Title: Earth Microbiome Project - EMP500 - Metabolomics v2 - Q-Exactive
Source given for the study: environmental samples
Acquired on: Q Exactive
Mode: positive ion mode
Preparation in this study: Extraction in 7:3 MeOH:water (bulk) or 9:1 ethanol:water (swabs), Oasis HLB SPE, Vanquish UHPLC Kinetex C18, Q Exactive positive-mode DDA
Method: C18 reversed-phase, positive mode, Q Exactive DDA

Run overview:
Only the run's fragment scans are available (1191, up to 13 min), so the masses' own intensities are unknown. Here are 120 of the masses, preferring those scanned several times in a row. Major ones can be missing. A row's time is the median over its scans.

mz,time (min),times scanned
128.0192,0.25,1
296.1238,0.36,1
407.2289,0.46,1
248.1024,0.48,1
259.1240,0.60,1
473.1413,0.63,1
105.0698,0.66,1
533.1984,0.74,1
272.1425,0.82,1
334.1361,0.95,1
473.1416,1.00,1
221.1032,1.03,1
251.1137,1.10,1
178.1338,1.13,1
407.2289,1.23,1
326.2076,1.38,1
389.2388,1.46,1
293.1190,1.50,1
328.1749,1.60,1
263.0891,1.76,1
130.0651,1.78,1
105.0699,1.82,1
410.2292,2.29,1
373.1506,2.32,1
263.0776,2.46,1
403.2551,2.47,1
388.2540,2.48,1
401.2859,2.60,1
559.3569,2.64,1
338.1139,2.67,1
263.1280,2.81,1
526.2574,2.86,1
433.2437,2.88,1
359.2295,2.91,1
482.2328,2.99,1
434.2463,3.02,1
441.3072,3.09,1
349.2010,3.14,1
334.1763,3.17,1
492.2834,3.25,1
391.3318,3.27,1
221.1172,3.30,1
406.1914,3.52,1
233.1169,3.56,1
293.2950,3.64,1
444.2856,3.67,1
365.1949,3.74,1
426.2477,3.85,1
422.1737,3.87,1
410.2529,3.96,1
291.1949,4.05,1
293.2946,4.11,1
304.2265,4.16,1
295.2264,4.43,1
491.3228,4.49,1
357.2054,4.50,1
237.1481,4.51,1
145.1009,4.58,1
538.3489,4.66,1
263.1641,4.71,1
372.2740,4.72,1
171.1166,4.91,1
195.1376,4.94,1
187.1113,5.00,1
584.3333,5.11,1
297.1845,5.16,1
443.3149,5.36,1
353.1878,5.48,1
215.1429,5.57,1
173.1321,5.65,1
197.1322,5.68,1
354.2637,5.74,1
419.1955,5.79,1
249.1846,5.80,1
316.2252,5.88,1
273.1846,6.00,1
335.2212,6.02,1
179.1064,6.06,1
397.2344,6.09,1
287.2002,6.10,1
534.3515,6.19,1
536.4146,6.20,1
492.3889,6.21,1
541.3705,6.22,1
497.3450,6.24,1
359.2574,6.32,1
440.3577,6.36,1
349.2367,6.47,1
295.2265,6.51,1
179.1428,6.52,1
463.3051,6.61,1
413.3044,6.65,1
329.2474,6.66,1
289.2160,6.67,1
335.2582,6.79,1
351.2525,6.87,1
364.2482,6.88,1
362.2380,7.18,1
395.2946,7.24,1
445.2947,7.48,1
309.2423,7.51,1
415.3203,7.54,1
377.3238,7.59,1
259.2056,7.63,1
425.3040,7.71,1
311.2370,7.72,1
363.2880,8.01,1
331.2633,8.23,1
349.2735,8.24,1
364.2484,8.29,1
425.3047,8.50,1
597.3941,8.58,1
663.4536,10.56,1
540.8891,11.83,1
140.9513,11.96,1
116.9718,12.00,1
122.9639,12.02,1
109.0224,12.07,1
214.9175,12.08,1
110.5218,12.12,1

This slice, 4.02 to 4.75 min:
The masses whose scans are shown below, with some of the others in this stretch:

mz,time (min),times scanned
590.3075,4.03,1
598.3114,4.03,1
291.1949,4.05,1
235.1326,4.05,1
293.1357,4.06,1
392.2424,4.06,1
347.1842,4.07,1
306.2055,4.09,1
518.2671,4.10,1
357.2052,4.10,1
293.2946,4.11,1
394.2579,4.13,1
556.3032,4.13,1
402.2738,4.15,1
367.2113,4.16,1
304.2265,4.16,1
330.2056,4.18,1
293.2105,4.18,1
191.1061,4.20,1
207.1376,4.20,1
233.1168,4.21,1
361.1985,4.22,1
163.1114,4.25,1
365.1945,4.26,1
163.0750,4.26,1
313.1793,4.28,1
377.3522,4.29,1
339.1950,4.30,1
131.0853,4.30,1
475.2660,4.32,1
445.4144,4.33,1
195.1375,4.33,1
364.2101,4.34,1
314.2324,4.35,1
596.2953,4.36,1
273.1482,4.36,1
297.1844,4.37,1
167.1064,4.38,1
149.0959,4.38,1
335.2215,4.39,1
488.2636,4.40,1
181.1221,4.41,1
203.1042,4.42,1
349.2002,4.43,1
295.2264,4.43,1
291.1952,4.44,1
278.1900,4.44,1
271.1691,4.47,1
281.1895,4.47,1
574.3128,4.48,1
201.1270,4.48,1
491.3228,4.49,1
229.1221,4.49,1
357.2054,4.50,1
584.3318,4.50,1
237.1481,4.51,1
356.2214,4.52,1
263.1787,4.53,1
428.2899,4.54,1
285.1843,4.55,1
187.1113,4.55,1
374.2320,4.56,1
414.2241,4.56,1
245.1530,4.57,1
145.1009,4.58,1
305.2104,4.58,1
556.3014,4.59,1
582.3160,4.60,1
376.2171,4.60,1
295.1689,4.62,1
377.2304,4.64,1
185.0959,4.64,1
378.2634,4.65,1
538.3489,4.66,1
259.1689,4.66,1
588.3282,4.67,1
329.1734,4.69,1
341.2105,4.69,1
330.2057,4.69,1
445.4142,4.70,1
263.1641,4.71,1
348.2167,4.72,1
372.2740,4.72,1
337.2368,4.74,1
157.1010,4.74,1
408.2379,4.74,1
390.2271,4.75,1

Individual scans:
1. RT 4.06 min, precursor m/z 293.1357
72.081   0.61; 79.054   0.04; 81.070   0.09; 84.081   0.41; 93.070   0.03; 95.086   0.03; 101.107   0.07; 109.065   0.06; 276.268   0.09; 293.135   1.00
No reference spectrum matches. Ranked ion formulas (unconfirmed): C12H17N6O3+, score 0.30. Fragments with one fitting formula: 109.065 C7H9O+, 101.107 C5H13N2+, 95.086 C7H11+, 93.070 C7H9+, 84.081 C5H10N+, 81.070 C6H9+, 79.054 C6H7+, 72.081 C4H10N+. Often a marker: 84.081 (lysine or pipecolate immonium); isomers are possible.

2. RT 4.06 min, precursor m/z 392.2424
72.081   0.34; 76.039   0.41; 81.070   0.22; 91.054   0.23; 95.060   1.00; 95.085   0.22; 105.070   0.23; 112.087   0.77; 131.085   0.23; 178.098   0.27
Composition C22H34NO5+; not identified further.
Peaks:
  72.081 C4H10N+
  76.039 C2H6NO2+
  81.070 C6H9+
  91.054 C7H7+
  95.085 C7H11+
  105.070 C8H9+

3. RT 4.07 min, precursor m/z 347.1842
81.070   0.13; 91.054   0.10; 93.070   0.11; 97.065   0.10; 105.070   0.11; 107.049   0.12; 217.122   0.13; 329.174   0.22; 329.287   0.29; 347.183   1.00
Composition C20H27O5+; not identified further.
Peaks:
  81.070 C6H9+
  91.054 C7H7+
  93.070 C7H9+
  97.065 C6H9O+
  105.070 C8H9+
  107.049 C7H7O+
  217.122 C14H17O2+
  329.174 C20H25O4+
  347.183 C20H27O5+ precursor

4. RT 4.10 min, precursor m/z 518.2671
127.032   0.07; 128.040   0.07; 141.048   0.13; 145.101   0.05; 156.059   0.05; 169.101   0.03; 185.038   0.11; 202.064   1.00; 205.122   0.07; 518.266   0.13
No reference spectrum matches. Ranked ion formulas (unconfirmed): C27H40N3O5S+, score 0.26. Fragments with one fitting formula: 145.101 C11H13+.

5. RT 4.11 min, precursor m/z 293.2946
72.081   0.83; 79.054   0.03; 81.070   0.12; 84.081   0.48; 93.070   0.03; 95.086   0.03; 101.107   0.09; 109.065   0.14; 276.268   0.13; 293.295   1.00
Tentatively CC(C)=CCCC(C)=CCCC(C)=CCNCCCCN (C19H36N2, [M+H]+).
Structure candidates for C19H36N2 [M+H]+, most likely first:
  CC(C)=CCCC(C)=CCCC(C)=CCNCCCCN (0.62)
  other (0.38)
Peaks:
  72.081 C4H10N+
  81.070 C6H9+
  84.081 C5H10N+
  95.086 C7H11+
  101.107 C5H13N2+
  276.268 C19H34N+
  293.295 C19H37N2+ precursor

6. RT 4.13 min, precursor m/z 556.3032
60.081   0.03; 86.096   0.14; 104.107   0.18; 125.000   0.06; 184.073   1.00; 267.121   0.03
Composition C28H47NO8P+; not identified further.
Peaks:
  86.096 C5H12N+
  104.107 C5H14NO+
  125.000 C2H6O4P+
  184.073 C5H15NO4P+

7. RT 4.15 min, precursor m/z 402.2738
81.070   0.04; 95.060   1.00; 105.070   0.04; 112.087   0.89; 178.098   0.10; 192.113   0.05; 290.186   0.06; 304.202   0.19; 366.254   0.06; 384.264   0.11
Ion formula probably C23H36N3O3+.
Peaks:
  81.070 C6H9+
  95.060 C5H7N2+
  105.070 C8H9+
  112.087 C5H10N3+
  178.098 C9H12N3O+
  192.113 C10H14N3O+
  290.186 C16H24N3O2+
  304.202 C17H26N3O2+
  366.254 C23H32N3O+
  384.264 C23H34N3O2+

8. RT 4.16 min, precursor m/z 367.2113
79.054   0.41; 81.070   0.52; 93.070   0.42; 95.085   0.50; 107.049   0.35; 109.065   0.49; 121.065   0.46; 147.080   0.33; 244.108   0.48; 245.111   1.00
Composition C20H31O6+; not identified further.
Peaks:
  79.054 C6H7+
  81.070 C6H9+
  93.070 C7H9+
  95.085 C7H11+
  107.049 C7H7O+
  109.065 C7H9O+
  121.065 C8H9O+
  147.080 C10H11O+

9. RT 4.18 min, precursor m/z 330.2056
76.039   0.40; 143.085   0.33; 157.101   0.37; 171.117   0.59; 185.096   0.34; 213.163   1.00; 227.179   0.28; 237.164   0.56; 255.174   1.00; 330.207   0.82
Ion formula probably C20H28NO3+.
Peaks:
  76.039 C2H6NO2+
  143.085 C11H11+
  157.101 C12H13+
  171.117 C13H15+
  185.096 C13H13O+
  213.163 C16H21+
  227.179 C17H23+
  237.164 C18H21+
  255.174 C18H23O+
  330.207 C20H28NO3+ precursor

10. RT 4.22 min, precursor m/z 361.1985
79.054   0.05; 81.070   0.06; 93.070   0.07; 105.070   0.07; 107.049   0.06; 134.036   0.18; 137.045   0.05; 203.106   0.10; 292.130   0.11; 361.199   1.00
Ion formula probably C19H30NaO5+. This ion alone may not settle the call.
Peaks:
  79.054 C6H7+
  81.070 C6H9+
  93.070 C7H9+
  105.070 C8H9+
  107.049 C7H7O+
  134.036 C8H6O2+•
  203.106 C13H15O2+
  361.199 C19H30NaO5+ precursor

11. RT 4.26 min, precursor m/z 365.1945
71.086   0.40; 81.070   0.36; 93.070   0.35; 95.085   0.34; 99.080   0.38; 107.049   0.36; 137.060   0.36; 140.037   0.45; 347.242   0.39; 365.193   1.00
Composition C20H29O6+; not identified further.
Peaks:
  71.086 C5H11+
  81.070 C6H9+
  93.070 C7H9+
  95.085 C7H11+
  99.080 C6H11O+
  107.049 C7H7O+
  137.060 C8H9O2+
  365.193 C20H29O6+ precursor

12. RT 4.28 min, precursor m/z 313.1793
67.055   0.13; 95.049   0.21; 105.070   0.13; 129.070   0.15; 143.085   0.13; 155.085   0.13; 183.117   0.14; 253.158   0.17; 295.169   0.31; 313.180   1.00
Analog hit: prostaglandin J2 | CCCCCC(O)C=CC1=C(C=CCCCCC(=O)O)CCC1=O | [M+H-H2O]+ | delta -4.0313 | -H4. (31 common, 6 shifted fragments) Ion formula C20H25O3+. Treat the relationship as a lead only.
Peaks:
  67.055 C5H7+
  95.049 C6H7O+
  105.070 C8H9+
  129.070 C10H9+
  143.085 C11H11+
  155.085 C12H11+
  183.117 C14H15+
  295.169 C20H23O2+
  313.180 C20H25O3+ precursor

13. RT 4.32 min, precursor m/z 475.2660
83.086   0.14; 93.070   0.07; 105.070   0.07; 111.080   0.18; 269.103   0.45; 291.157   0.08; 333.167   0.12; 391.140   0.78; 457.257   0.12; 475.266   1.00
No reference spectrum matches. No confident formula. Fragments with one fitting formula: 111.080 C7H11O+, 105.070 C8H9+, 93.070 C7H9+, 83.086 C6H11+.

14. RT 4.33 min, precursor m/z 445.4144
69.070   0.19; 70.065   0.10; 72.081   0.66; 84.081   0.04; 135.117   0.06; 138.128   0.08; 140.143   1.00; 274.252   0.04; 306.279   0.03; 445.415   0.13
Tentatively CC(C)=CCNCCCCN(CC=C(C)C)CC1C(C)=CCC2C(C)(C)C(O)CCC12C (C29H52N2O, [M+H]+).
Structure candidates for C29H52N2O [M+H]+, most likely first:
  CC(C)=CCNCCCCN(CC=C(C)C)CC1C(C)=CCC2C(C)(C)C(O)CCC12C (0.58)
  other (0.42)
Peaks:
  69.070 C5H9+
  70.065 C4H8N+
  72.081 C4H10N+
  84.081 C5H10N+
  135.117 C10H15+
  138.128 C9H16N+
  140.143 C9H18N+
  274.252 C19H32N+
  445.415 C29H53N2O+ precursor

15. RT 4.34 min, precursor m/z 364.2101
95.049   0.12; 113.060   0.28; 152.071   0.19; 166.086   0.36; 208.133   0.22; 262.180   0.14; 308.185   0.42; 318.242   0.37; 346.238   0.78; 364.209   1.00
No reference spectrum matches. No confident formula. Fragments with one fitting formula: 152.071 C8H10NO2+, 113.060 C6H9O2+, 95.049 C6H7O+.

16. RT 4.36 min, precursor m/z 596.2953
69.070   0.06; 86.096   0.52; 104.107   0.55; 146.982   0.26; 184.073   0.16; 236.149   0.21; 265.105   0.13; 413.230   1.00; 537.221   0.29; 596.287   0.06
C28H48NNaO9P+; most likely C28H48NO9P as [M+Na]+. No structure assigned.
Peaks:
  69.070 C5H9+
  86.096 C5H12N+
  104.107 C5H14NO+
  146.982 C2H5NaO4P+
  236.149 C10H22NO5+
  265.105 C12H18NaO5+
  537.221 C25H39NaO9P+

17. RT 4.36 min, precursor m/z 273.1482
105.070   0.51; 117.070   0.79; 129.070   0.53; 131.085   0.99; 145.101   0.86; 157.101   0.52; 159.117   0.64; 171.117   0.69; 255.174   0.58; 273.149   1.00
Composition C17H21O3+; not identified further. This scan alone may not settle the call.
Peaks:
  105.070 C8H9+
  117.070 C9H9+
  129.070 C10H9+
  145.101 C11H13+
  157.101 C12H13+
  159.117 C12H15+
  171.117 C13H15+
  273.149 C17H21O3+ precursor

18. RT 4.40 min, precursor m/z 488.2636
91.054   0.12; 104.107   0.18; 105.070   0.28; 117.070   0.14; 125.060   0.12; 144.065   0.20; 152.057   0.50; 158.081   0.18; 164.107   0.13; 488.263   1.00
Ion formula probably C25H39NNaO7+. This scan alone may not settle the call.
Peaks:
  91.054 C7H7+
  104.107 C5H14NO+
  105.070 C8H9+
  117.070 C9H9+
  125.060 C7H9O2+
  144.065 C6H10NO3+
  158.081 C7H12NO3+
  164.107 C10H14NO+
  488.263 C25H39NNaO7+ precursor

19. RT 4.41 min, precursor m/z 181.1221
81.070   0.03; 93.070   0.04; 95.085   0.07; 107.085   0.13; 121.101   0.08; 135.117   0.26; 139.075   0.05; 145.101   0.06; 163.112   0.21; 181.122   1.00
Dihydroactinidiolide, C11H16O2, [M+H]+, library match (level 2). SMILES CC1(C)CCCC2(C)OC(=O)C=C12. Belongs to Organoheterocyclic compounds > Benzofurans.
Peaks:
  81.070 C6H9+
  93.070 C7H9+
  95.085 C7H11+
  107.085 C8H11+
  121.101 C9H13+
  135.117 C10H15+
  139.075 C8H11O2+
  145.101 C11H13+
  163.112 C11H15O+
  181.122 C11H17O2+ precursor

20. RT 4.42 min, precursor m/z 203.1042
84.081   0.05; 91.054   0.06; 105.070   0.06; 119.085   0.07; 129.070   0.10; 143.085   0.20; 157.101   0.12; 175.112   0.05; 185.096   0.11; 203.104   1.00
Appears at about the same time as scan 19, and together they fit one molecule, C11H16O2, as [M+H]+ there and [M+Na]+ here. Without that clue: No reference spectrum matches. No confident formula. Fragments with one fitting formula: 129.070 C10H9+, 119.085 C9H11+, 105.070 C8H9+, 91.054 C7H7+, 84.081 C5H10N+. Often a marker: 91.054 (benzyl or tropylium), 84.081 (lysine or pipecolate immonium); isomers are possible.

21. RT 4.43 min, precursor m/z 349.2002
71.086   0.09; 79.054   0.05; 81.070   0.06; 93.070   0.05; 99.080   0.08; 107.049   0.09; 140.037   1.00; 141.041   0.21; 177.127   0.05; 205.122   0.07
Ion formula probably C20H29O5+. This scan alone may not settle the call. Some main peaks are unassigned, so the spectrum may be mixed.

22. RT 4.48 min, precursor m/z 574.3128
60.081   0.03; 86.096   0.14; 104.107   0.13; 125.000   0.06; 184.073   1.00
Composition C28H49NO9P+; not identified further.
Peaks:
  86.096 C5H12N+
  104.107 C5H14NO+
  125.000 C2H6O4P+
  184.073 C5H15NO4P+

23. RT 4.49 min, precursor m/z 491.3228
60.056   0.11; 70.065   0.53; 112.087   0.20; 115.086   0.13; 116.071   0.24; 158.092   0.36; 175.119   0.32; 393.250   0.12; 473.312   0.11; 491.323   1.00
C26H43N4O5+; most likely C26H42N4O5 as [M+H]+. No structure assigned. Likely class: Carboxylic acids and derivatives.
Peaks:
  70.065 C4H8N+
  112.087 C5H10N3+
  115.086 C5H11N2O+
  116.071 C5H10NO2+
  158.092 C6H12N3O2+
  175.119 C6H15N4O2+
  393.250 C20H33N4O4+
  473.312 C26H41N4O4+
  491.323 C26H43N4O5+ precursor

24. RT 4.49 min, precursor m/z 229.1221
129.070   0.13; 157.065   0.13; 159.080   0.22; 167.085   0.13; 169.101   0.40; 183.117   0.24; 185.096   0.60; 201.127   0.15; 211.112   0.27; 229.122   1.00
Composition C15H17O2+; not identified further.
Peaks:
  129.070 C10H9+
  157.065 C11H9O+
  159.080 C11H11O+
  167.085 C13H11+
  169.101 C13H13+
  183.117 C14H15+
  185.096 C13H13O+
  201.127 C14H17O+
  211.112 C15H15O+
  229.122 C15H17O2+ precursor

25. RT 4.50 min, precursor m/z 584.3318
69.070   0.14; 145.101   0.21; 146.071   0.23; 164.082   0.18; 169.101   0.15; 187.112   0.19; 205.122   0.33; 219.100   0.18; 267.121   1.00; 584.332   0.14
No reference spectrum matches. Ranked ion formulas (unconfirmed): C32H46N3O7+, score 0.16. Fragments with one fitting formula: 169.101 C13H13+, 146.071 C8H8N3+, 145.101 C11H13+, 69.070 C5H9+.

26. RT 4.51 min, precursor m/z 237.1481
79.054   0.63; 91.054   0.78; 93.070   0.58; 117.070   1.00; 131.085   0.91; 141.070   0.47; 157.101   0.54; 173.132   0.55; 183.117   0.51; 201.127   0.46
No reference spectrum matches. No confident formula. Precursor loses 2 H2O to 201.127, 3 H2O to 183.117, CH2O2 + H2O to 173.132. Fragments with one fitting formula: 173.132 C13H17+, 117.070 C9H9+, 93.070 C7H9+, 91.054 C7H7+, 79.054 C6H7+. Often a marker: 91.054 (benzyl or tropylium); isomers are possible.

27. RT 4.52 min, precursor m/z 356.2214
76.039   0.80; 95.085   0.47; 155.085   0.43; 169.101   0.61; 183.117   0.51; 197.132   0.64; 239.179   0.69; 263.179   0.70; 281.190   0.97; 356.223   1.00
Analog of FA 20:5 amide of glycine; mass difference -4.0313, -H4. 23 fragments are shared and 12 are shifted. That gives C22H29NO3 ([M+H]+). The link is tentative.
Peaks:
  76.039 C2H6NO2+
  95.085 C7H11+
  155.085 C12H11+
  169.101 C13H13+
  183.117 C14H15+
  197.132 C15H17+
  239.179 C18H23+
  263.179 C20H23+
  356.223 C22H30NO3+ precursor

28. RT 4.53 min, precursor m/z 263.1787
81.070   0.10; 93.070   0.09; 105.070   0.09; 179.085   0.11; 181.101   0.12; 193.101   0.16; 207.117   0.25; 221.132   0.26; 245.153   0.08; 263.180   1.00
Ion formula probably C20H23+.
Peaks:
  81.070 C6H9+
  93.070 C7H9+
  105.070 C8H9+
  179.085 C14H11+
  181.101 C14H13+
  193.101 C15H13+
  207.117 C16H15+
  221.132 C17H17+
  263.180 C20H23+ precursor

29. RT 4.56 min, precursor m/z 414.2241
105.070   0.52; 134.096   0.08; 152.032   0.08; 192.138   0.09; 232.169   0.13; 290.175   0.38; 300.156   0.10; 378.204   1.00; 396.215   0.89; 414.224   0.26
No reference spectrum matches. Ranked ion formulas (unconfirmed): C22H33NNaO5+, score 0.50. Precursor loses H2O to 396.215, 2 H2O to 378.204. Fragments with one fitting formula: 134.096 C9H12N+, 105.070 C8H9+.

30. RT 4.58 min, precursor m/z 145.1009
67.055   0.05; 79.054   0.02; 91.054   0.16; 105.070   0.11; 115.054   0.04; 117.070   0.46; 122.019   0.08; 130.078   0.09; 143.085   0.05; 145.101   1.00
Composition C11H13+; not identified further.
Peaks:
  67.055 C5H7+
  79.054 C6H7+
  91.054 C7H7+
  105.070 C8H9+
  115.054 C9H7+
  117.070 C9H9+
  130.078 C10H10+•
  145.101 C11H13+ precursor

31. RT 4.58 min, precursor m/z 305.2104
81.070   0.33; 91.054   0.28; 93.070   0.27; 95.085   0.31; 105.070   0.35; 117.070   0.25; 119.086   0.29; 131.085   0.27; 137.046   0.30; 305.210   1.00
Composition C19H29O3+; not identified further.
Peaks:
  81.070 C6H9+
  91.054 C7H7+
  93.070 C7H9+
  95.085 C7H11+
  105.070 C8H9+
  117.070 C9H9+
  119.086 C9H11+
  305.210 C19H29O3+ precursor

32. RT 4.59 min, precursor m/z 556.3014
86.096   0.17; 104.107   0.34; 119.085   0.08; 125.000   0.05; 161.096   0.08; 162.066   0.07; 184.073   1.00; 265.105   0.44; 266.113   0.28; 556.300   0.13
Ion formula probably C26H48NNaO8P+. This ion alone may not settle the call.
Peaks:
  86.096 C5H12N+
  104.107 C5H14NO+
  119.085 C9H11+
  161.096 C11H13O+
  265.105 C12H18NaO5+
  266.113 C8H22NNaO5P+
  556.300 C26H48NNaO8P+ precursor

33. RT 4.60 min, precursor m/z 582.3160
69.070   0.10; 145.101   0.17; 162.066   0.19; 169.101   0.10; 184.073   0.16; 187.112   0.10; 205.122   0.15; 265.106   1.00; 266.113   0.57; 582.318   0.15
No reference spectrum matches. Ranked ion formulas (unconfirmed): C28H50NNaO8P+, score 0.19; C32H44N3O7+, score 0.10. Fragments with one fitting formula: 169.101 C13H13+, 145.101 C11H13+, 69.070 C5H9+.

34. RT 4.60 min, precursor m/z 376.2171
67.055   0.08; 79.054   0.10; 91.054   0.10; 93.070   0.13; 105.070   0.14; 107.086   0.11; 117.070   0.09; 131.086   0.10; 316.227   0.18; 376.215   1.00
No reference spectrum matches. No confident formula. Fragments with one fitting formula: 117.070 C9H9+, 107.086 C8H11+, 105.070 C8H9+, 93.070 C7H9+, 91.054 C7H7+, 79.054 C6H7+, 67.055 C5H7+. Often a marker: 91.054 (benzyl or tropylium); isomers are possible.

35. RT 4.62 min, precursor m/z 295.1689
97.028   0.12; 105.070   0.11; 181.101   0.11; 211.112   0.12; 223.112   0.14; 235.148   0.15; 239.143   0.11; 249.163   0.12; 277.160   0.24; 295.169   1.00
Composition C20H23O2+; not identified further.
Peaks:
  97.028 C5H5O2+
  105.070 C8H9+
  181.101 C14H13+
  211.112 C15H15O+
  223.112 C16H15O+
  235.148 C18H19+
  239.143 C17H19O+
  249.163 C19H21+
  295.169 C20H23O2+ precursor

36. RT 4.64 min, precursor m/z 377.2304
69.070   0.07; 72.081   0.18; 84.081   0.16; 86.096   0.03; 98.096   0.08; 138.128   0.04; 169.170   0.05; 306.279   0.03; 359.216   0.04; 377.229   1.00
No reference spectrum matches. No confident formula. Fragments with one fitting formula: 169.170 C10H21N2+, 138.128 C9H16N+, 98.096 C6H12N+, 86.096 C5H12N+, 84.081 C5H10N+, 72.081 C4H10N+, 69.070 C5H9+. Often a marker: 86.096 (leucine or isoleucine immonium), 84.081 (lysine or pipecolate immonium); isomers are possible.

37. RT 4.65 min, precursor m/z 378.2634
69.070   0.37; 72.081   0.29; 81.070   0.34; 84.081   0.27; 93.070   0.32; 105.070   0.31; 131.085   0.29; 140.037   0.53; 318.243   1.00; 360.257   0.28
Composition C22H36NO4+; not identified further.
Peaks:
  69.070 C5H9+
  72.081 C4H10N+
  81.070 C6H9+
  84.081 C5H10N+
  93.070 C7H9+
  105.070 C8H9+
  318.243 C20H32NO2+

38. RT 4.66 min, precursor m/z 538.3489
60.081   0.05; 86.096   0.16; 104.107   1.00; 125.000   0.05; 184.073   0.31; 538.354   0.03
[M+H]+ of LPC 18:1;O, C26H52NO8P.
Peaks:
  60.081 C3H10N+
  86.096 C5H12N+
  104.107 C5H14NO+
  125.000 C2H6O4P+
  184.073 C5H15NO4P+
  538.354 C26H53NO8P+ precursor

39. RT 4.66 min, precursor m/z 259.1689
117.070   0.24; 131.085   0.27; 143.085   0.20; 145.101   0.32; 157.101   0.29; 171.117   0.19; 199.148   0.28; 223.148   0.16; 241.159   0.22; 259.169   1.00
Composition C17H23O2+; not identified further.
Peaks:
  117.070 C9H9+
  143.085 C11H11+
  145.101 C11H13+
  157.101 C12H13+
  171.117 C13H15+
  199.148 C15H19+
  223.148 C17H19+
  241.159 C17H21O+
  259.169 C17H23O2+ precursor

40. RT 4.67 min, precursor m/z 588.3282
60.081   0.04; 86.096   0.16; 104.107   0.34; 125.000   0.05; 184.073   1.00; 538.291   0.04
Ion formula probably C29H51NO9P+.
Peaks:
  86.096 C5H12N+
  104.107 C5H14NO+
  125.000 C2H6O4P+
  184.073 C5H15NO4P+

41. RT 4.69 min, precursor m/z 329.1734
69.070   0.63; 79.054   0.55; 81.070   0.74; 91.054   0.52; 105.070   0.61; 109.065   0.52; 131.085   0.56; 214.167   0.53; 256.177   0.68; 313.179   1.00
Composition C20H25O4+; not identified further. This scan alone may not settle the call.
Peaks:
  69.070 C5H9+
  79.054 C6H7+
  81.070 C6H9+
  91.054 C7H7+
  105.070 C8H9+
  109.065 C7H9O+

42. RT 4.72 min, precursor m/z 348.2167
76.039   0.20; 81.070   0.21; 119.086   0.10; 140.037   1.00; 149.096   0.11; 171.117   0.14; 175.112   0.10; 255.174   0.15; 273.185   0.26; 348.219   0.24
Ion formula probably C20H30NO4+.
Peaks:
  76.039 C2H6NO2+
  81.070 C6H9+
  119.086 C9H11+
  149.096 C10H13O+
  171.117 C13H15+
  175.112 C12H15O+
  255.174 C18H23O+
  273.185 C18H25O2+
  348.219 C20H30NO4+ precursor

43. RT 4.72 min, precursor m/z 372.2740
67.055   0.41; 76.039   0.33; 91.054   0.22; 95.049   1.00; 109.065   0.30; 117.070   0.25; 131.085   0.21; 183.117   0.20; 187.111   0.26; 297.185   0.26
Ion formula probably C20H38NO5+.
Structure candidates for C20H34O5 [M+NH4]+, most likely first:
  alprostadil, CCCCCC(O)C=CC1C(O)CC(=O)C1CCCCCCC(=O)O (0.06)
  6-beta-Prostaglandin I1, CCCCCC(O)C=CC1C(O)CC2OC(CCCCC(=O)O)CC21 (0.04)
  other (0.90)
Peaks:
  67.055 C5H7+
  76.039 C2H6NO2+
  91.054 C7H7+
  95.049 C6H7O+
  109.065 C7H9O+
  117.070 C9H9+
  183.117 C14H15+
  187.111 C13H15O+

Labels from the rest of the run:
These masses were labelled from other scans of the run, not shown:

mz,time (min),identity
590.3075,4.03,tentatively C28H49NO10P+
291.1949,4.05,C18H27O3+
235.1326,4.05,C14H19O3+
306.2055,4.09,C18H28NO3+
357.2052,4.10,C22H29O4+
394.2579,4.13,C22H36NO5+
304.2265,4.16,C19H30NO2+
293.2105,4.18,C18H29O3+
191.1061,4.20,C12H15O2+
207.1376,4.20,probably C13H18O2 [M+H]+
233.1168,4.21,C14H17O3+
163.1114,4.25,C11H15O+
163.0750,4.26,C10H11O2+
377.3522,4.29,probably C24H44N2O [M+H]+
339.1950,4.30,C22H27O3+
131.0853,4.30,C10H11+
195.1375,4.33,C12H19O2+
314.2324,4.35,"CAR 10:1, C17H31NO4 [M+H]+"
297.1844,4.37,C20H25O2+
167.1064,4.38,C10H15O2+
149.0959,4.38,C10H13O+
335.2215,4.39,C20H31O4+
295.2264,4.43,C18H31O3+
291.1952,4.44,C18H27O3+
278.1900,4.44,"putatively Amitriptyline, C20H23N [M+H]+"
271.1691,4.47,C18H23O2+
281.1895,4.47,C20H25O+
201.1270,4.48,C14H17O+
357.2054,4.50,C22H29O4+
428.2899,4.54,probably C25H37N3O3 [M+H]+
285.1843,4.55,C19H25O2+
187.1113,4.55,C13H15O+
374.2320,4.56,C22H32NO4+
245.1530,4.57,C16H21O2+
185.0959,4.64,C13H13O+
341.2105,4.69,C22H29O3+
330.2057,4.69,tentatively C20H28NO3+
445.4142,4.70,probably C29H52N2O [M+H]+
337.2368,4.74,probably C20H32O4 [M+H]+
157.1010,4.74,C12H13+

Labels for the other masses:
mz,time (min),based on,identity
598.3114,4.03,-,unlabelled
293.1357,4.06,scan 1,unlabelled
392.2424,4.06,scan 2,C22H34NO5+
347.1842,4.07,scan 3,C20H27O5+
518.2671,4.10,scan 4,unlabelled
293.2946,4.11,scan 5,"tentatively CC(C)=CCCC(C)=CCCC(C)=CCNCCCCN, C19H36N2 [M+H]+"
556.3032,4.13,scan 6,C28H47NO8P+
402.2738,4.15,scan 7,tentatively C23H36N3O3+
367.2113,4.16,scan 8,C20H31O6+
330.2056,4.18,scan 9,tentatively C20H28NO3+
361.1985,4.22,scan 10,tentatively C19H30NaO5+
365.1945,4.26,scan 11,C20H29O6+
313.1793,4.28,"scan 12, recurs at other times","C20H25O3+ (perhaps background, or a peak's tail)"
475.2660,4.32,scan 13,unlabelled
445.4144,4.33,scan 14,"tentatively CC(C)=CCNCCCCN(CC=C(C)C)CC1C(C)=CCC2C(C)(C)C(O)CCC12C, C29H52N2O [M+H]+"
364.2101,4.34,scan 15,unlabelled
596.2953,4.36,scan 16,probably C28H48NO9P [M+Na]+
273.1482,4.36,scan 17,probably C17H21O3+
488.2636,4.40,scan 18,tentatively C25H39NNaO7+
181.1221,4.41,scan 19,"putatively Dihydroactinidiolide, C11H16O2 [M+H]+"
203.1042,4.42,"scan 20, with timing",probably [M+Na]+ of the molecule that gives 181.1221 (putatively Dihydroactinidiolide)
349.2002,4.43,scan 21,tentatively C20H29O5+ (the spectrum may be mixed)
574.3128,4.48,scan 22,C28H49NO9P+
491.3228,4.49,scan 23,probably C26H42N4O5 [M+H]+
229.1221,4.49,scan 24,C15H17O2+
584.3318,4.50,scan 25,unlabelled
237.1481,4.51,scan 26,unlabelled
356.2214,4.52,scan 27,probably C22H29NO3 [M+H]+
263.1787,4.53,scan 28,tentatively C20H23+
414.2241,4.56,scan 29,unlabelled
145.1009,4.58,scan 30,C11H13+
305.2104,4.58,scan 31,C19H29O3+
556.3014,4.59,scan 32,tentatively C26H48NNaO8P+
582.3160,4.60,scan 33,unlabelled
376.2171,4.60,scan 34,unlabelled
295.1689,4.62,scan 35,C20H23O2+
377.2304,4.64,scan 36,unlabelled
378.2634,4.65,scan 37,C22H36NO4+
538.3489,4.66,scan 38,"LPC 18:1;O, C26H52NO8P [M+H]+"
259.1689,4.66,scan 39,C17H23O2+
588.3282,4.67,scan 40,tentatively C29H51NO9P+
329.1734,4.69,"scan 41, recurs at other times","probably C20H25O4+ (perhaps background, or a peak's tail)"
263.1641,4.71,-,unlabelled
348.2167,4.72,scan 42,tentatively C20H30NO4+
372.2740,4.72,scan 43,tentatively C20H38NO5+
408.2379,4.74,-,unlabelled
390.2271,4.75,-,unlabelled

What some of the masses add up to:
- At 4.41 min, 2 masses probably come from one molecule, putatively Dihydroactinidiolide (C11H16O2): 181.1221 [M+H]+ and 203.1042 [M+Na]+.